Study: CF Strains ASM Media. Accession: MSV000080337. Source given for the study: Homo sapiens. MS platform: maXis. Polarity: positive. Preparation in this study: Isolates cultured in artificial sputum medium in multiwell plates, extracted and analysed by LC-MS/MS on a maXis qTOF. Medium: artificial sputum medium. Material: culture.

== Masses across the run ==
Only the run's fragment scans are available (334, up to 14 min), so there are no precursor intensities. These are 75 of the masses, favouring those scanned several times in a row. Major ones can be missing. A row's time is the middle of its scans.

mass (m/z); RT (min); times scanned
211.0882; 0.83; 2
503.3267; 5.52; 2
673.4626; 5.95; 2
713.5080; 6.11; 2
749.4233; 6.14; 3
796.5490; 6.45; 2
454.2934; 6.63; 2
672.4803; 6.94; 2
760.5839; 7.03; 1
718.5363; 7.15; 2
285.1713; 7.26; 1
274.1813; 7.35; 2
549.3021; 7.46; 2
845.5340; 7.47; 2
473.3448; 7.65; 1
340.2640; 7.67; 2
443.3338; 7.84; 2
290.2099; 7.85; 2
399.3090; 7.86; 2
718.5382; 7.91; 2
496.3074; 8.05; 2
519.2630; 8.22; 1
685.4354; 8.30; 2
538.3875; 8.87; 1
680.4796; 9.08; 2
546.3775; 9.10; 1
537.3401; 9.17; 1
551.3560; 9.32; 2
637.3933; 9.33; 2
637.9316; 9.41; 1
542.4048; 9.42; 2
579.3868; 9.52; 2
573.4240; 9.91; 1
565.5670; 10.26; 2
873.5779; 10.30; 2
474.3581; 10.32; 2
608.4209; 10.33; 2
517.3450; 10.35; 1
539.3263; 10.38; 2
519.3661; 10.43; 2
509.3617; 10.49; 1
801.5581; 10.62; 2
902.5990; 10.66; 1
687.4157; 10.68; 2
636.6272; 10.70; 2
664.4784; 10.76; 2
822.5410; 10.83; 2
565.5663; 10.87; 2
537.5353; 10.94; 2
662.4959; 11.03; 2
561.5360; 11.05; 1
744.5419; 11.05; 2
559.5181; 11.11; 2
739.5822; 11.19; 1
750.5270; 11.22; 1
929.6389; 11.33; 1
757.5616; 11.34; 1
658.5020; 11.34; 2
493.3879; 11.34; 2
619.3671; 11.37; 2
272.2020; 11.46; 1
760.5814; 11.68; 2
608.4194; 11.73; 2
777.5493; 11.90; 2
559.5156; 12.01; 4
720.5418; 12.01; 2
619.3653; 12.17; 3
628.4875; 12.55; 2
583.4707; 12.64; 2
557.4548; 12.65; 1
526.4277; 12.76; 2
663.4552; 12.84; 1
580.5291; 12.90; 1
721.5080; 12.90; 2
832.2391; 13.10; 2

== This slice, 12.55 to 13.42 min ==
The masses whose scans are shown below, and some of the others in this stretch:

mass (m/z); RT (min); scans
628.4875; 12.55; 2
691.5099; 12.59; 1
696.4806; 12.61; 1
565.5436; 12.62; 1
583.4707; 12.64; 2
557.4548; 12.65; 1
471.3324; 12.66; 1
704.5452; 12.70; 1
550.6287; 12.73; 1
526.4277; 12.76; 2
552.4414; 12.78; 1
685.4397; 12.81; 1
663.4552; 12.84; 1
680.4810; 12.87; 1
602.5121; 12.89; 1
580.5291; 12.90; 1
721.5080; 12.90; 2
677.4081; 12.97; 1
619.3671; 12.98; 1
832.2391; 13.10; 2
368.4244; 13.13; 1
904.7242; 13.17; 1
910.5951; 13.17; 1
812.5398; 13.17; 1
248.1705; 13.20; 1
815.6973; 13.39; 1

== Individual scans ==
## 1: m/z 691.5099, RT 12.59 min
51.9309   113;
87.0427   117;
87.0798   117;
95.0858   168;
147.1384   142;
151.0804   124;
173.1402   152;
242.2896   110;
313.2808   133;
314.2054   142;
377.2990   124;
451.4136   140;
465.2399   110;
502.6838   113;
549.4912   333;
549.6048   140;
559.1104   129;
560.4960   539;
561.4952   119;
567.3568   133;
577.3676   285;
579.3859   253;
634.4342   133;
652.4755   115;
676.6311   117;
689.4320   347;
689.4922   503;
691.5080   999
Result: Fragments with one fitting formula: 147.1384 C8H19O2+, 95.0858 C7H11+.

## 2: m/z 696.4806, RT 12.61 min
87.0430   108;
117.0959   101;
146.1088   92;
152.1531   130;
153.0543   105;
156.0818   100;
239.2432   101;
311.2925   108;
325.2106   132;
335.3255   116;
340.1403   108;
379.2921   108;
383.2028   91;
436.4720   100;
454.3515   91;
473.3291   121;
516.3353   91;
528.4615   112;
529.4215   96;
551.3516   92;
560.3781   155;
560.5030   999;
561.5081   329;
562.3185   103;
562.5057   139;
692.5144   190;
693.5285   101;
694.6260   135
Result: Fragments with one fitting formula: 156.0818 C11H10N+, 87.0430 C4H7O2+.

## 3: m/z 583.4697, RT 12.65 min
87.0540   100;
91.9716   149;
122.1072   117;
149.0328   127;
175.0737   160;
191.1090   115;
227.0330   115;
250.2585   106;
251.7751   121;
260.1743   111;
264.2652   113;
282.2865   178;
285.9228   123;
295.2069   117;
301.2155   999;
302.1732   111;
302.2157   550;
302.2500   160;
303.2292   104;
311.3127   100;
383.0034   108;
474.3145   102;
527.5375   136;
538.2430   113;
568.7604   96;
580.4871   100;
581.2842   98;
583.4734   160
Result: Ion formula probably C38H63O4+. A better scan would help confirm this. Some main peaks are unassigned, so the spectrum may be mixed.

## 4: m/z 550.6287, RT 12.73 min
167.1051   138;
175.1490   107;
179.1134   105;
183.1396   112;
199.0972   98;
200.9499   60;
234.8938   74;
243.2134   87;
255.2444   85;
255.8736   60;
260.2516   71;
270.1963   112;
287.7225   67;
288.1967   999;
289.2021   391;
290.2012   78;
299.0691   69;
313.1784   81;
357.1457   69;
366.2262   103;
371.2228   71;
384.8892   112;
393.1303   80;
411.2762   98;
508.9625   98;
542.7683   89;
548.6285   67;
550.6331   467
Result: Ion formula probably C38H80N+. Some main peaks are unassigned, so the spectrum may be mixed.

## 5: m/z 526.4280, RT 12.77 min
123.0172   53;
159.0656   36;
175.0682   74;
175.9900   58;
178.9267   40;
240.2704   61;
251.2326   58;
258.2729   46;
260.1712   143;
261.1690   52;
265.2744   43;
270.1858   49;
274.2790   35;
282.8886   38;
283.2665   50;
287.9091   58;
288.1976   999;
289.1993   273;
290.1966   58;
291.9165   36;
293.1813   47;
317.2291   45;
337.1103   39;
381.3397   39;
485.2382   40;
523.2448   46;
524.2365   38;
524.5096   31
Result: Ion formula probably C34H56NO3+. Estimated probability 0.66.
Peak assignments:
- 288.1976: C18H26NO2+
- 270.1858: C18H24NO+
- 240.2704: C16H34N+

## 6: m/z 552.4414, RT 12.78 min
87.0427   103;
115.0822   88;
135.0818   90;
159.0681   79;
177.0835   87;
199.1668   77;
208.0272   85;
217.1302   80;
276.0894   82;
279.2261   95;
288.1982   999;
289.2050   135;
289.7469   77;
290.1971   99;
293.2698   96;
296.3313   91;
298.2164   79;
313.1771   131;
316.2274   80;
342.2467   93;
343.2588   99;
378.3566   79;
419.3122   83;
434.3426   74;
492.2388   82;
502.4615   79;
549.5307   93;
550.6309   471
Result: Ion formula probably C36H58NO3+. Estimated probability 0.51.
Peak assignments:
- 434.3426: C30H44NO+
- 316.2274: C20H30NO2+
- 298.2164: C20H28NO+
- 296.3313: C20H42N+
- 288.1982: C18H26NO2+
- 135.0818: C9H11O+
- 87.0427: C4H7O2+

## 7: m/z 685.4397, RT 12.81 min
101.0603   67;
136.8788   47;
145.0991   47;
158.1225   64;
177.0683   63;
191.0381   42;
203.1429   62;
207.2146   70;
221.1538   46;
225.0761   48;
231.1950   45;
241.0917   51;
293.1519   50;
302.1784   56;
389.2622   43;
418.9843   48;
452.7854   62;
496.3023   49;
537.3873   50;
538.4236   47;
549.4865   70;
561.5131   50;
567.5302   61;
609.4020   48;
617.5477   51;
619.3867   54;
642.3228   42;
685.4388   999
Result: Ion formula C42H63NaO4P+; adduct and structure open. Another ion of the same compound would help confirm this.

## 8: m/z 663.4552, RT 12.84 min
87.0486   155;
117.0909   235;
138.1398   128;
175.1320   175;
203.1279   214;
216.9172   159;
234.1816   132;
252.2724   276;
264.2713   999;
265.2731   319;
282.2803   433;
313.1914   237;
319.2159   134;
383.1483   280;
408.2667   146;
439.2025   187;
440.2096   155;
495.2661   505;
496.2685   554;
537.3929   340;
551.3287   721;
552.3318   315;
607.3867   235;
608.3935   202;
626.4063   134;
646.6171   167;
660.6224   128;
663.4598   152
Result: Ion formula C42H64O4P+; adduct and structure open.

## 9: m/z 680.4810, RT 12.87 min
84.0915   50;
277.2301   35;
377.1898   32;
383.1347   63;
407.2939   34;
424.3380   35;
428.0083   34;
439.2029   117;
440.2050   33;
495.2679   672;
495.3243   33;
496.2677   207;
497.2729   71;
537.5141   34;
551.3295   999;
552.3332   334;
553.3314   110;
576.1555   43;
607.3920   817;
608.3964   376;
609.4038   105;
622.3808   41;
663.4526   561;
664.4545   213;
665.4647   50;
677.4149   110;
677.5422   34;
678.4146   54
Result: Ion formula probably C42H67NO4P+. Estimated probability 0.86. Likely class: Organic phosphoric acids and derivatives.
Peak assignments:
- 663.4526: C42H64O4P+ loss of NH3
- 609.4038: C38H58O4P+ loss of C4H9N
- 607.3920: C38H56O4P+ loss of C4H11N
- 551.3295: C34H48O4P+
- 495.2679: C30H40O4P+
- 439.2029: C26H32O4P+

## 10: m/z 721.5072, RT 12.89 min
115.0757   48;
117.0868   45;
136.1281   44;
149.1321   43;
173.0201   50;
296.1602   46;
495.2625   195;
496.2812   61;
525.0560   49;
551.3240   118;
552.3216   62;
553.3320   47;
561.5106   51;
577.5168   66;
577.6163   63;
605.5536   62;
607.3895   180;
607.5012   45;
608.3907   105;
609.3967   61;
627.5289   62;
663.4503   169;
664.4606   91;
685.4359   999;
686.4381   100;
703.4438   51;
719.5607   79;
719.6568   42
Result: Ion formula probably C44H70N2O4P+. Another ion of the same compound would help confirm this. Some main peaks are unassigned, so the spectrum may be mixed.

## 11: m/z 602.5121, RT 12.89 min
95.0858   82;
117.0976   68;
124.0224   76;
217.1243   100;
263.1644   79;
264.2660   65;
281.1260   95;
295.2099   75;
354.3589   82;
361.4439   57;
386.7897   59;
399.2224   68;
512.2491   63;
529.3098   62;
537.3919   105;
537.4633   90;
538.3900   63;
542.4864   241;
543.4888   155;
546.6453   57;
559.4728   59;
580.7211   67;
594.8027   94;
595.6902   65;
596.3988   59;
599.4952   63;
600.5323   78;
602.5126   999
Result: Ion formula probably C36H69NNaO4+. Another ion of the same compound would help confirm this.

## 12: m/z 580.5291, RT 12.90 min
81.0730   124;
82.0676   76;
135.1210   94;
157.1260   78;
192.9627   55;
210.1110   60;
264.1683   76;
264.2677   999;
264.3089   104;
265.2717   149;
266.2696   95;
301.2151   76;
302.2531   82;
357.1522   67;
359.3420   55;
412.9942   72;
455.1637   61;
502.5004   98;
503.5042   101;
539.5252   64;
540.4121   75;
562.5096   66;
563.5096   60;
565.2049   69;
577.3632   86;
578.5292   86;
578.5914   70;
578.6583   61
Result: Likely formula C36H69NO4 ([M+H]+, ion C36H70NO4+). Estimated probability 0.81.
Peak assignments:
- 502.5004: C34H64NO+ loss of C2H6O3
- 301.2151: C20H29O2+
- 264.2677: C18H34N+
- 210.1110: C11H16NO3+

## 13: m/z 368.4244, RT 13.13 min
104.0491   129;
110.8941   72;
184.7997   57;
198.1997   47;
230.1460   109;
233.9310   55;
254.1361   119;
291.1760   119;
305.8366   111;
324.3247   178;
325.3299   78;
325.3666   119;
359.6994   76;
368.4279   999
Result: Ion formula probably C25H54N+. A better scan would help confirm this.

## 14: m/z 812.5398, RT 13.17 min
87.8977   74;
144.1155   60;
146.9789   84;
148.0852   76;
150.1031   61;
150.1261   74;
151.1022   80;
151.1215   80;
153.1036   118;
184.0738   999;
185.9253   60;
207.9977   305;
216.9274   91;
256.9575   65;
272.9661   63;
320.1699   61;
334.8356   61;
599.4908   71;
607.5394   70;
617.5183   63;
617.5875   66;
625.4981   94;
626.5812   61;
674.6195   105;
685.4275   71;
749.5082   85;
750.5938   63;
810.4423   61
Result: Tentatively the lipid PC 36:5;O2 (C44H78NO10P, [M+H]+). Estimated probability 0.57.
Peak assignments:
- 749.5082: C43H74O8P+ loss of CH5NO2
- 625.4981: C37H70O5P+
- 617.5875: C41H77O3+
- 320.1699: C14H26NO7+
- 184.0738: C5H15NO4P+

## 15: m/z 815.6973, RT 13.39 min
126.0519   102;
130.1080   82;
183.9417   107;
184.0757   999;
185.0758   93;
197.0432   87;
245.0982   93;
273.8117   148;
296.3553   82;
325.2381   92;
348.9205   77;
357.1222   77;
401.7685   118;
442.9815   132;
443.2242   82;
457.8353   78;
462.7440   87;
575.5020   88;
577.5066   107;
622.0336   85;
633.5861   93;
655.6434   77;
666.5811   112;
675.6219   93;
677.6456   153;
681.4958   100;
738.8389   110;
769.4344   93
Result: Tentatively the lipid SM 42:1;O2 (C47H95N2O6P, [M+H]+). Estimated probability 0.67.
Peak assignments:
- 666.5811: C37H81NO6P+
- 655.6434: C45H83O2+
- 577.5066: C32H70N2O4P+
- 184.0757: C12H10NO+

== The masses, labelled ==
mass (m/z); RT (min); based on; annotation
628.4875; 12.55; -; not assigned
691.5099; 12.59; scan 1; not assigned
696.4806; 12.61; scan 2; not assigned
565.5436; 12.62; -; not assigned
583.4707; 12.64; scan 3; tentatively C38H63O4+ (the spectrum may be mixed)
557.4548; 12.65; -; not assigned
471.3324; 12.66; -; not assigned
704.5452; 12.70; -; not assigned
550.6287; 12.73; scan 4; tentatively C38H80N+ (the spectrum may be mixed)
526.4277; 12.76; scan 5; tentatively C34H56NO3+
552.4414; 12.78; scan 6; tentatively C36H58NO3+
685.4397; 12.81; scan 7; probably C42H63NaO4P+
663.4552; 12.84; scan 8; probably C42H64O4P+
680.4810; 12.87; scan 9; tentatively C42H67NO4P+
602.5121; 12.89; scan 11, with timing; probably [M+Na]+ of the molecule that gives 580.5291 (C36H69NO4)
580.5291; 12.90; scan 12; probably C36H69NO4 [M+H]+
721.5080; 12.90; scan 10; tentatively C44H70N2O4P+ (the spectrum may be mixed)
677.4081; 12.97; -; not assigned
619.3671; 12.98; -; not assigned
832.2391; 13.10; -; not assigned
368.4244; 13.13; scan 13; tentatively C25H54N+
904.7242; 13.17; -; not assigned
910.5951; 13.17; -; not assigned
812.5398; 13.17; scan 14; tentatively PC 36:5;O2, C44H78NO10P [M+H]+
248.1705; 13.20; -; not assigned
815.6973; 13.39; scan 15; tentatively SM 42:1;O2, C47H95N2O6P [M+H]+

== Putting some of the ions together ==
- At 12.90 min, 2 masses probably come from one molecule, C36H69NO4: 580.5291 [M+H]+ and 602.5121 [M+Na]+.